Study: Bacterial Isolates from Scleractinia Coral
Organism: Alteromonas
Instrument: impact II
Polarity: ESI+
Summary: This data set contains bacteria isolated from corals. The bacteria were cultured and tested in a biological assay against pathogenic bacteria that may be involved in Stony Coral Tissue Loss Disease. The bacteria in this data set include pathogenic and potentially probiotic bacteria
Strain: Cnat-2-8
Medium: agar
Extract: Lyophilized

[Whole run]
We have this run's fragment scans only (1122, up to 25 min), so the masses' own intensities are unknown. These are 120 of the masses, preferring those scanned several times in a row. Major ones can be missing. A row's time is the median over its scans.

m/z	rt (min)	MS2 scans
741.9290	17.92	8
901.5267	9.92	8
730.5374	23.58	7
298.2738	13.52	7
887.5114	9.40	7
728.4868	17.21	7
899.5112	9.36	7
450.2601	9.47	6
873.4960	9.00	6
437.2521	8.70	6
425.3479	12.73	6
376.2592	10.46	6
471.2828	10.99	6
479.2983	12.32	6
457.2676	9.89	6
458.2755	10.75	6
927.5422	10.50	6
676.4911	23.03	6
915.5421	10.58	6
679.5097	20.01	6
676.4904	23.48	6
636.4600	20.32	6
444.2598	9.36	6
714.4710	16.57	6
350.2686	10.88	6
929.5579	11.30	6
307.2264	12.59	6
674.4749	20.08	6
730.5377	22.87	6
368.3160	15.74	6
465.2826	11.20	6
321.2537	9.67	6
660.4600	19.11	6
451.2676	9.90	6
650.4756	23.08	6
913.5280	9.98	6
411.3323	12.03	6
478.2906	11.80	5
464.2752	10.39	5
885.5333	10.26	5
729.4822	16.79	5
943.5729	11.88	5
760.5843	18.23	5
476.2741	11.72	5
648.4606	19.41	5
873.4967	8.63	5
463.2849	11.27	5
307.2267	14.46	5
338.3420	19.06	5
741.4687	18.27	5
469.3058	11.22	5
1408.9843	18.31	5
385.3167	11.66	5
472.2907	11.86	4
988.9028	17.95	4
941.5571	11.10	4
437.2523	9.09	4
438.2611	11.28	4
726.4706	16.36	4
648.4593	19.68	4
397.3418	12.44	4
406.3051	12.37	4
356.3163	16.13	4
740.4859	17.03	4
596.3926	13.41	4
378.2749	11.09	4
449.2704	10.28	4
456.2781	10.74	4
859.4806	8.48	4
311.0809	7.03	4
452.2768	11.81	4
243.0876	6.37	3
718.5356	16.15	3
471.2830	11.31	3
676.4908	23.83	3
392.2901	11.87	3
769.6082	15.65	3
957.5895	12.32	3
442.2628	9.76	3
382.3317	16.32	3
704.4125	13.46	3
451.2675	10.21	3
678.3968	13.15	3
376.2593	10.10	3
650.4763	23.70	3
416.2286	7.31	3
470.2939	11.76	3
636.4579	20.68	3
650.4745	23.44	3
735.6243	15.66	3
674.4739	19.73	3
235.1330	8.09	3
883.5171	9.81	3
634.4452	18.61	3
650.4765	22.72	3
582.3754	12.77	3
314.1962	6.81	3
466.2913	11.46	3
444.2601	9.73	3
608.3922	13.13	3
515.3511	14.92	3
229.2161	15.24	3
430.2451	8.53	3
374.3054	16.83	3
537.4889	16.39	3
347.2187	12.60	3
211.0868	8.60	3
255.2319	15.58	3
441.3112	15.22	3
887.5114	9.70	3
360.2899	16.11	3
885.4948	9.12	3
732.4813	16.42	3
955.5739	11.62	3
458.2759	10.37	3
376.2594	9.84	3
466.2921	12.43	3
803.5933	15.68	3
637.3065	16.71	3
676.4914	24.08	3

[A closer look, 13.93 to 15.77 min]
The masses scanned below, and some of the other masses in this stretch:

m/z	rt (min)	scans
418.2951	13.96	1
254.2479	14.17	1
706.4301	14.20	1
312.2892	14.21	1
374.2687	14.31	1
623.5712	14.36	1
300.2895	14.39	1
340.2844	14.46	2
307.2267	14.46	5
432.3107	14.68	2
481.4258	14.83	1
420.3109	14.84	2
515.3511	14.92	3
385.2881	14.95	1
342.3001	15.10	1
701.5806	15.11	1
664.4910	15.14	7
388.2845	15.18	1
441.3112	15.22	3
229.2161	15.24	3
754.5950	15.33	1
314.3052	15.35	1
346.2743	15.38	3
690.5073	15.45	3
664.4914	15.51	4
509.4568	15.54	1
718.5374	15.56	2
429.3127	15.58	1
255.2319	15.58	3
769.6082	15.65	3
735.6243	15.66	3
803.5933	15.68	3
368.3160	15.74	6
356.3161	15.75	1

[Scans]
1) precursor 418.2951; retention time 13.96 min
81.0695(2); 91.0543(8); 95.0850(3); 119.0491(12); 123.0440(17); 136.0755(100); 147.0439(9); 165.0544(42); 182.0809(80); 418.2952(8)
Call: Likely formula C25H39NO4 ([M+H]+, ion C25H40NO4+). (p = 0.98). Class: Carboxylic acids and derivatives.
Fragment ions: m/z 91.0543 C7H7+ | m/z 119.0491 C8H7O+ | m/z 123.0440 C7H7O2+ | m/z 136.0755 C8H10NO+ | m/z 147.0439 C9H7O2+ | m/z 165.0544 C9H9O3+ | m/z 182.0809 C9H12NO3+ | m/z 418.2952 C25H40NO4+ (precursor)

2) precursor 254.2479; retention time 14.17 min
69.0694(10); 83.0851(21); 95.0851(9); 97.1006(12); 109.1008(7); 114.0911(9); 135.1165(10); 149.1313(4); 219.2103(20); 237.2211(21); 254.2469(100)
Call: Likely formula C16H31NO ([M+H]+, ion C16H32NO+). (p = 0.76).
Fragment ions: m/z 69.0694 C5H9+ loss of C11H23NO | m/z 83.0851 C6H11+ loss of C10H21NO | m/z 95.0851 C7H11+ loss of C9H21NO | m/z 97.1006 C7H13+ loss of C9H19NO | m/z 109.1008 C8H13+ loss of C8H19NO | m/z 114.0911 C6H12NO+ loss of C10H20 | m/z 135.1165 C10H15+ | m/z 219.2103 C16H27+ loss of H2O + NH3 | m/z 237.2211 C16H29O+ loss of NH3 | m/z 254.2469 C16H32NO+ (precursor)

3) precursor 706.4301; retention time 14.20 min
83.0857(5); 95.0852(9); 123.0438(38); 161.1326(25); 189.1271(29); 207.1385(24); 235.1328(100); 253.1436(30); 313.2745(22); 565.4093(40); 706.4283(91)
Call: Neutral losses: C2H8NO4P to 565.4093. By mass alone: 161.1326 C12H17+, 123.0438 C7H7O2+, 95.0852 C7H11+, 83.0857 C6H11+.

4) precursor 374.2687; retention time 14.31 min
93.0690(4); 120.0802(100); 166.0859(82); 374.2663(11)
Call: The ion is C23H36NO3+. (p = 1.00). Class: Carboxylic acids and derivatives.
Fragment ions: m/z 93.0690 C7H9+ | m/z 120.0802 C8H10N+ | m/z 166.0859 C9H12NO2+ | m/z 374.2663 C23H36NO3+ (precursor)

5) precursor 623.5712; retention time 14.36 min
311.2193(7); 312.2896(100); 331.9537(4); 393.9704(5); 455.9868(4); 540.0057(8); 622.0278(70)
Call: Best ion formula, uncertain: C38H75N2O4+. (p = 0.54).
Fragment ions: m/z 312.2896 C19H38NO2+

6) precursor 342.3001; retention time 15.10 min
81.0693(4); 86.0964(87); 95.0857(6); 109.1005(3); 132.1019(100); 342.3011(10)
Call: Likely formula C20H39NO3 ([M+H]+, ion C20H40NO3+). (p = 0.99). Class: Carboxylic acids and derivatives.
Fragment ions: m/z 86.0964 C5H12N+ | m/z 95.0857 C7H11+ | m/z 132.1019 C6H14NO2+ | m/z 342.3011 C20H40NO3+ (precursor)
Chance of each structure for C20H39NO3 [M+H]+: Leu-C14:0, CCCCCCCCCCCCCC(=O)NC(CC(C)C)C(=O)O, p=20% | something else, p=80%

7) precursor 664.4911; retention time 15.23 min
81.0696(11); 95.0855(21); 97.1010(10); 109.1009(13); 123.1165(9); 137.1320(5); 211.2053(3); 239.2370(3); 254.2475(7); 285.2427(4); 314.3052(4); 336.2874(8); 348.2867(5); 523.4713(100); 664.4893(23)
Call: Lipid: PE 30:0 (C35H70NO8P, [M+H]+).
Fragment ions: m/z 81.0696 C6H9+ | m/z 95.0855 C7H11+ | m/z 97.1010 C7H13+ | m/z 109.1009 C8H13+ | m/z 123.1165 C9H15+ | m/z 137.1320 C10H17+ | m/z 254.2475 C16H32NO+ | m/z 285.2427 C17H33O3+ | m/z 523.4713 C33H63O4+ loss of C2H8NO4P | m/z 664.4893 C35H71NO8P+ (precursor)

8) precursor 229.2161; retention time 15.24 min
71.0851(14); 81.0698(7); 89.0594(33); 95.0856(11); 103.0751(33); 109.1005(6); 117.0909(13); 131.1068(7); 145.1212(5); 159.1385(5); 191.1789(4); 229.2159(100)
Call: Likely formula C14H28O2 ([M+H]+, ion C14H29O2+). (p = 0.95). Class: Fatty Acyls.
Fragment ions: m/z 71.0851 C5H11+ loss of C9H18O2 | m/z 81.0698 C6H9+ | m/z 95.0856 C7H11+ | m/z 103.0751 C5H11O2+ loss of C9H18 | m/z 109.1005 C8H13+ | m/z 117.0909 C6H13O2+ loss of C8H16 | m/z 131.1068 C7H15O2+ loss of C7H14 | m/z 145.1212 C8H17O2+ loss of C6H12 | m/z 159.1385 C9H19O2+ loss of C5H10 | m/z 229.2159 C14H29O2+ (precursor)
Chance of each structure for C14H28O2 [M+H]+: Ethyl dodecanoate, CCCCCCCCCCCC(=O)OCC, p=8% | Myristic acid, CCCCCCCCCCCCCC(=O)O, p=7% | something else, p=85%

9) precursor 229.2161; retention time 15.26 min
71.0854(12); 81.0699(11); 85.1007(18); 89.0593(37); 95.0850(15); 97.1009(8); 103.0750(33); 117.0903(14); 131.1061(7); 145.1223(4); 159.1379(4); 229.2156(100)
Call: Likely formula C14H28O2 ([M+H]+, ion C14H29O2+). (p = 0.97). Class: Fatty Acyls.
Fragment ions: m/z 71.0854 C5H11+ loss of C9H18O2 | m/z 81.0699 C6H9+ | m/z 85.1007 C6H13+ loss of C8H16O2 | m/z 95.0850 C7H11+ | m/z 97.1009 C7H13+ loss of C7H16O2 | m/z 103.0750 C5H11O2+ loss of C9H18 | m/z 117.0903 C6H13O2+ loss of C8H16 | m/z 131.1061 C7H15O2+ loss of C7H14 | m/z 145.1223 C8H17O2+ loss of C6H12 | m/z 159.1379 C9H19O2+ loss of C5H10 | m/z 229.2156 C14H29O2+ (precursor)
Chance of each structure for C14H28O2 [M+H]+: Ethyl dodecanoate, CCCCCCCCCCCC(=O)OCC, p=8% | Myristic acid, CCCCCCCCCCCCCC(=O)O, p=7% | something else, p=85%

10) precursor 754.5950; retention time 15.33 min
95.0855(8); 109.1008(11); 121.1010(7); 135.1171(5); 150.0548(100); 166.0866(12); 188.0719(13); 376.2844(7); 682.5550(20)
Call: By mass alone: 121.1010 C9H13+, 109.1008 C8H13+, 95.0855 C7H11+.

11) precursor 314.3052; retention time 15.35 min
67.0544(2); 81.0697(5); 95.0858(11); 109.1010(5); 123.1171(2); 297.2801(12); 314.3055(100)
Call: The ion is C19H40NO2+. (p = 1.00). Class: Organonitrogen compounds.
Fragment ions: m/z 67.0544 C5H7+ | m/z 81.0697 C6H9+ | m/z 95.0858 C7H11+ | m/z 109.1010 C8H13+ | m/z 123.1171 C9H15+ | m/z 314.3055 C19H40NO2+ (precursor)

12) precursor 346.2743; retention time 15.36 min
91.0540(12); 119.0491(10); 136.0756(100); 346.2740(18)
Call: The ion is C22H36NO2+. (p = 1.00).
Fragment ions: m/z 91.0540 C7H7+ | m/z 119.0491 C8H7O+ | m/z 136.0756 C8H10NO+ | m/z 346.2740 C22H36NO2+ (precursor)

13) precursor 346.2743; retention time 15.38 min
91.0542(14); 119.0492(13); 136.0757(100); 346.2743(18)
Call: The ion is C22H36NO2+. (p = 1.00).
Fragment ions: m/z 91.0542 C7H7+ | m/z 119.0492 C8H7O+ | m/z 136.0757 C8H10NO+ | m/z 346.2743 C22H36NO2+ (precursor)

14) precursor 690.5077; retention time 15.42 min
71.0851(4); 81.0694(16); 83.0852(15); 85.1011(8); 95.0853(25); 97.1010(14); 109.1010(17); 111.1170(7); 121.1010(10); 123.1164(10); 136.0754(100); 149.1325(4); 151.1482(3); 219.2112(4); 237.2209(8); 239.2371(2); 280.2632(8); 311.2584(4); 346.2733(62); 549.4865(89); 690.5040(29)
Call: Likely formula C37H72NO8P ([M+H]+, ion C37H73NO8P+). (p = 0.97). Class: Glycerophospholipids.
Fragment ions: m/z 71.0851 C5H11+ | m/z 81.0694 C6H9+ | m/z 83.0852 C6H11+ | m/z 85.1011 C6H13+ | m/z 95.0853 C7H11+ | m/z 97.1010 C7H13+ | m/z 109.1010 C8H13+ | m/z 111.1170 C8H15+ | m/z 121.1010 C9H13+ | m/z 123.1164 C9H15+ | m/z 136.0754 C8H10NO+ | m/z 237.2209 C16H29O+ | m/z 280.2632 C18H34NO+ | m/z 311.2584 C19H35O3+ | m/z 346.2733 C22H36NO2+ | m/z 549.4865 C35H65O4+ loss of C2H8NO4P | m/z 690.5040 C37H73NO8P+ (precursor)

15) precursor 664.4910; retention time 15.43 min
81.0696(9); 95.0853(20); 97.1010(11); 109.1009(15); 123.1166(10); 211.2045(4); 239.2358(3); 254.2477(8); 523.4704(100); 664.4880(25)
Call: Lipid: PE 30:0 (C35H70NO8P, [M+H]+). Only the total of carbons and double bonds is known.
Fragment ions: m/z 81.0696 C6H9+ | m/z 95.0853 C7H11+ | m/z 97.1010 C7H13+ | m/z 109.1009 C8H13+ | m/z 123.1166 C9H15+ | m/z 254.2477 C16H32NO+ | m/z 523.4704 C33H63O4+ loss of C2H8NO4P | m/z 664.4880 C35H71NO8P+ (precursor)

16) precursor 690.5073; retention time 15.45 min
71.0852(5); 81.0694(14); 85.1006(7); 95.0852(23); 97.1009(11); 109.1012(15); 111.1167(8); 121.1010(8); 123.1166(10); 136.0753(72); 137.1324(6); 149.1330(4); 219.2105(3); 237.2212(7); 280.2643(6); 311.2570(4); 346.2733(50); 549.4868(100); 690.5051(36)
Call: Likely formula C37H72NO8P ([M+H]+, ion C37H73NO8P+). (p = 0.97). Class: Glycerophospholipids.
Fragment ions: m/z 71.0852 C5H11+ | m/z 81.0694 C6H9+ | m/z 85.1006 C6H13+ | m/z 95.0852 C7H11+ | m/z 97.1009 C7H13+ | m/z 109.1012 C8H13+ | m/z 111.1167 C8H15+ | m/z 121.1010 C9H13+ | m/z 123.1166 C9H15+ | m/z 136.0753 C8H10NO+ | m/z 137.1324 C10H17+ | m/z 149.1330 C11H17+ | m/z 237.2212 C16H29O+ | m/z 311.2570 C19H35O3+ | m/z 346.2733 C22H36NO2+ | m/z 549.4868 C35H65O4+ loss of C2H8NO4P | m/z 690.5051 C37H73NO8P+ (precursor)

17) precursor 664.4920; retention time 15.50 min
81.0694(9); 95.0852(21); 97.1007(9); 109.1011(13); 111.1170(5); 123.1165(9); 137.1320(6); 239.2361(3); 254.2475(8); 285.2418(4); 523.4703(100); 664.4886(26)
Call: phosphatidylethanolamine; PE 30:0; C35H70NO8P; [M+H]+. Sum composition; the individual chains are not resolved.
Fragment ions: m/z 81.0694 C6H9+ | m/z 95.0852 C7H11+ | m/z 97.1007 C7H13+ | m/z 109.1011 C8H13+ | m/z 111.1170 C8H15+ | m/z 123.1165 C9H15+ | m/z 137.1320 C10H17+ | m/z 254.2475 C16H32NO+ | m/z 523.4703 C33H63O4+ loss of C2H8NO4P | m/z 664.4886 C35H71NO8P+ (precursor)

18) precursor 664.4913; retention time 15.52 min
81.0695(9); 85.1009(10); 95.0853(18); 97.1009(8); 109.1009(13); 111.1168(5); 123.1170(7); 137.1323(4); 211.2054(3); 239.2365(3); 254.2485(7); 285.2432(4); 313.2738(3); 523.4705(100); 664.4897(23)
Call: Level 3: PE 30:0 | C35H70NO8P | [M+H]+. Sum composition; the individual chains are not resolved.
Fragment ions: m/z 81.0695 C6H9+ | m/z 85.1009 C6H13+ | m/z 95.0853 C7H11+ | m/z 97.1009 C7H13+ | m/z 109.1009 C8H13+ | m/z 111.1168 C8H15+ | m/z 123.1170 C9H15+ | m/z 137.1323 C10H17+ | m/z 254.2485 C16H32NO+ | m/z 523.4705 C33H63O4+ loss of C2H8NO4P | m/z 664.4897 C35H71NO8P+ (precursor)

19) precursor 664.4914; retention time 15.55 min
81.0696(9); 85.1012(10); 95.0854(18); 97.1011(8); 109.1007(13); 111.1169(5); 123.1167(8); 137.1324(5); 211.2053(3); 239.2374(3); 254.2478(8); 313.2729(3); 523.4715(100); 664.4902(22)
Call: Lipid: PE 30:0 (C35H70NO8P, [M+H]+). Only the total of carbons and double bonds is known.
Fragment ions: m/z 81.0696 C6H9+ | m/z 85.1012 C6H13+ | m/z 95.0854 C7H11+ | m/z 97.1011 C7H13+ | m/z 109.1007 C8H13+ | m/z 111.1169 C8H15+ | m/z 123.1167 C9H15+ | m/z 137.1324 C10H17+ | m/z 254.2478 C16H32NO+ | m/z 523.4715 C33H63O4+ loss of C2H8NO4P | m/z 664.4902 C35H71NO8P+ (precursor)

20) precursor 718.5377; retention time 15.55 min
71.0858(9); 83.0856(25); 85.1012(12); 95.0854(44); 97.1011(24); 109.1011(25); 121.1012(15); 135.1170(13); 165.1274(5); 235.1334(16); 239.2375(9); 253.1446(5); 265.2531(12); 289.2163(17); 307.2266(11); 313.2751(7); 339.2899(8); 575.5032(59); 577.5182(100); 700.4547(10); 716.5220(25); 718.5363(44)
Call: Lipid: PE 34:1 (C39H76NO8P, [M+H]+). Only the total of carbons and double bonds is known.
Fragment ions: m/z 71.0858 C5H11+ | m/z 83.0856 C6H11+ | m/z 85.1012 C6H13+ | m/z 95.0854 C7H11+ | m/z 97.1011 C7H13+ | m/z 109.1011 C8H13+ | m/z 121.1012 C9H13+ | m/z 135.1170 C10H15+ | m/z 165.1274 C11H17O+ | m/z 235.1334 C14H19O3+ | m/z 239.2375 C16H31O+ | m/z 265.2531 C18H33O+ | m/z 289.2163 C19H29O2+ | m/z 307.2266 C19H31O3+ | m/z 339.2899 C21H39O3+ | m/z 575.5032 C37H67O4+ | m/z 577.5182 C37H69O4+ loss of C2H8NO4P | m/z 718.5363 C39H77NO8P+ (precursor)

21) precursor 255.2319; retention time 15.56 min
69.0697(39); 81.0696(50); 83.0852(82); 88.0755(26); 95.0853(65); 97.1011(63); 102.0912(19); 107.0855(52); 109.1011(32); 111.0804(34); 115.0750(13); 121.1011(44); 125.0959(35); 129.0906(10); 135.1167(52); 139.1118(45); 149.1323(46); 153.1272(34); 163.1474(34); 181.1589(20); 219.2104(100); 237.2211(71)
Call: The ion is C16H31O2+. (p = 1.00).
Fragment ions: m/z 69.0697 C5H9+ loss of C11H22O2 | m/z 81.0696 C6H9+ loss of C10H22O2 | m/z 83.0852 C6H11+ loss of C10H20O2 | m/z 95.0853 C7H11+ loss of C9H20O2 | m/z 97.1011 C7H13+ loss of C9H18O2 | m/z 107.0855 C8H11+ | m/z 109.1011 C8H13+ loss of C8H18O2 | m/z 111.0804 C7H11O+ loss of C9H20O | m/z 115.0750 C6H11O2+ loss of C10H20 | m/z 121.1011 C9H13+ | m/z 125.0959 C8H13O+ loss of C8H18O | m/z 129.0906 C7H13O2+ loss of C9H18 | m/z 135.1167 C10H15+ | m/z 139.1118 C9H15O+ loss of C7H16O | m/z 153.1272 C10H17O+ loss of C6H14O | m/z 181.1589 C12H21O+ loss of C4H10O | m/z 219.2104 C16H27+ loss of 2 H2O | m/z 237.2211 C16H29O+ loss of H2O

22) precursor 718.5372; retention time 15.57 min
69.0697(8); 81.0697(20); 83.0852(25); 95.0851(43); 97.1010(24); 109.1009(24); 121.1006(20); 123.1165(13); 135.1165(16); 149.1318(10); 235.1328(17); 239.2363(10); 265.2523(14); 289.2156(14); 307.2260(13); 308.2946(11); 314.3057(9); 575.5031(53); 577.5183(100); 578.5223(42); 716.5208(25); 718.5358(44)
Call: Lipid: PE 34:1 (C39H76NO8P, [M+H]+).
Fragment ions: m/z 69.0697 C5H9+ | m/z 81.0697 C6H9+ | m/z 83.0852 C6H11+ | m/z 95.0851 C7H11+ | m/z 97.1010 C7H13+ | m/z 109.1009 C8H13+ | m/z 121.1006 C9H13+ | m/z 123.1165 C9H15+ | m/z 135.1165 C10H15+ | m/z 149.1318 C11H17+ | m/z 235.1328 C14H19O3+ | m/z 239.2363 C16H31O+ | m/z 265.2523 C18H33O+ | m/z 289.2156 C19H29O2+ | m/z 307.2260 C19H31O3+ | m/z 308.2946 C20H38NO+ | m/z 314.3057 C19H40NO2+ | m/z 575.5031 C37H67O4+ | m/z 577.5183 C37H69O4+ loss of C2H8NO4P | m/z 718.5358 C39H77NO8P+ (precursor)

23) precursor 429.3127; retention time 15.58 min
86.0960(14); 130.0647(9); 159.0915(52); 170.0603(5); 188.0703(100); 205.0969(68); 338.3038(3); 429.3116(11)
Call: Likely formula C26H40N2O3 ([M+H]+, ion C26H41N2O3+). (p = 0.96).
Fragment ions: m/z 86.0960 C5H12N+ | m/z 130.0647 C9H8N+ | m/z 159.0915 C10H11N2+ | m/z 170.0603 C11H8NO+ | m/z 188.0703 C11H10NO2+ | m/z 205.0969 C11H13N2O2+ | m/z 429.3116 C26H41N2O3+ (precursor)
Chance of each structure for C26H40N2O3 [M+H]+: 3-(1H-indol-3-yl)-2-(pentadecanoylamino)propanoic acid, CCCCCCCCCCCCCCC(=O)NC(Cc1c[nH]c2ccccc12)C(=O)O (in silico), p=12% | something else, p=88%

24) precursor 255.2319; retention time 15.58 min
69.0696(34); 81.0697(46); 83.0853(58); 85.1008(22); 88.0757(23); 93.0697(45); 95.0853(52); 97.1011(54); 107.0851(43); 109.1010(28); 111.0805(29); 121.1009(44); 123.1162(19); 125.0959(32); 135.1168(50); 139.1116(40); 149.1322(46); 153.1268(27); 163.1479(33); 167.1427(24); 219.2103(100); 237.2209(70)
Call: The ion is C16H31O2+. (p = 1.00).
Fragment ions: m/z 69.0696 C5H9+ loss of C11H22O2 | m/z 81.0697 C6H9+ loss of C10H22O2 | m/z 83.0853 C6H11+ loss of C10H20O2 | m/z 85.1008 C6H13+ loss of C10H18O2 | m/z 93.0697 C7H9+ | m/z 95.0853 C7H11+ loss of C9H20O2 | m/z 97.1011 C7H13+ loss of C9H18O2 | m/z 107.0851 C8H11+ | m/z 109.1010 C8H13+ loss of C8H18O2 | m/z 111.0805 C7H11O+ loss of C9H20O | m/z 121.1009 C9H13+ | m/z 123.1162 C9H15+ loss of C7H16O2 | m/z 125.0959 C8H13O+ loss of C8H18O | m/z 135.1168 C10H15+ | m/z 139.1116 C9H15O+ loss of C7H16O | m/z 153.1268 C10H17O+ loss of C6H14O | m/z 167.1427 C11H19O+ loss of C5H12O | m/z 219.2103 C16H27+ loss of 2 H2O | m/z 237.2209 C16H29O+ loss of H2O

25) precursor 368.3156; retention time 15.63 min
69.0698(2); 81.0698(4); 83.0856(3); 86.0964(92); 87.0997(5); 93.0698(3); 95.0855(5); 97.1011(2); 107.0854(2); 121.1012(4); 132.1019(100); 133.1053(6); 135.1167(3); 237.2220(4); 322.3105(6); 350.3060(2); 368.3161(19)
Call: The ion is C22H42NO3+. (p = 1.00). Class: Carboxylic acids and derivatives.
Fragment ions: m/z 81.0698 C6H9+ | m/z 86.0964 C5H12N+ | m/z 95.0855 C7H11+ | m/z 121.1012 C9H13+ | m/z 132.1019 C6H14NO2+ | m/z 322.3105 C21H40NO+ loss of CH2O2 | m/z 368.3161 C22H42NO3+ (precursor)

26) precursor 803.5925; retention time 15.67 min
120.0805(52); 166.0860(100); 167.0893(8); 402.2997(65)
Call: The ion is C50H79N2O6+. (p = 0.95). Class: Carboxylic acids and derivatives.
Fragment ions: m/z 120.0805 C8H10N+ | m/z 166.0860 C9H12NO2+ | m/z 402.2997 C25H40NO3+

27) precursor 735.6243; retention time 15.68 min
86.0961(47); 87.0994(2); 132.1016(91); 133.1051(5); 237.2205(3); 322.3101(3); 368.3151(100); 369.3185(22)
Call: The ion is C44H83N2O6+. (p = 0.90). Class: Carboxylic acids and derivatives.
Fragment ions: m/z 86.0961 C5H12N+ | m/z 132.1016 C6H14NO2+ | m/z 368.3151 C22H42NO3+

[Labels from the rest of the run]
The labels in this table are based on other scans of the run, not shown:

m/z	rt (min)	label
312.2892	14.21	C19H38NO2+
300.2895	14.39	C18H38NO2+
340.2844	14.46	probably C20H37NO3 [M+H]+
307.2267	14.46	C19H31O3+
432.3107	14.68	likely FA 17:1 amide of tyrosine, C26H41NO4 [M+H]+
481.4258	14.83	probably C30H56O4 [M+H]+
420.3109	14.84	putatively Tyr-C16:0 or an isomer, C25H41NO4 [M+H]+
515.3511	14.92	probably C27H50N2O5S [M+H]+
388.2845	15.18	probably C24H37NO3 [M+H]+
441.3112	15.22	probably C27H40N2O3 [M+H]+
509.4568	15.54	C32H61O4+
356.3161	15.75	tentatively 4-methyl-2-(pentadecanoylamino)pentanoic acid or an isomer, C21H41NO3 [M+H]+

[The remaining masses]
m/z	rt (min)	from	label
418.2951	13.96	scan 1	probably C25H39NO4 [M+H]+
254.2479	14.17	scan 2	probably C16H31NO [M+H]+
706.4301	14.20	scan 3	unlabelled
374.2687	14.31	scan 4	C23H36NO3+
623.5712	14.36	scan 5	tentatively C38H75N2O4+
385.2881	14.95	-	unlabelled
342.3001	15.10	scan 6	probably C20H39NO3 [M+H]+
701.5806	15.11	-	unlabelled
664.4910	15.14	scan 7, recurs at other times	PE 30:0, C35H70NO8P [M+H]+ (perhaps background, or a peak's tail)
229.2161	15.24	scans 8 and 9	probably C14H28O2 [M+H]+
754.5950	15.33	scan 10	unlabelled
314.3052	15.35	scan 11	C19H40NO2+
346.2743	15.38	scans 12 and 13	C22H36NO2+
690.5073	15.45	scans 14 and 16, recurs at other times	probably C37H72NO8P [M+H]+ (perhaps background, or a peak's tail)
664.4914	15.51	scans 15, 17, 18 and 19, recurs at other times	PE 30:0, C35H70NO8P [M+H]+ (perhaps background, or a peak's tail)
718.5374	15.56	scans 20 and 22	PE 34:1, C39H76NO8P [M+H]+
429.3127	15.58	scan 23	probably C26H40N2O3 [M+H]+
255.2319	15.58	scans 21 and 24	C16H31O2+
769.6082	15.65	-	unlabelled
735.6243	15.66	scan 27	C44H83N2O6+
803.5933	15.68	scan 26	C50H79N2O6+
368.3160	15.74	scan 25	C22H42NO3+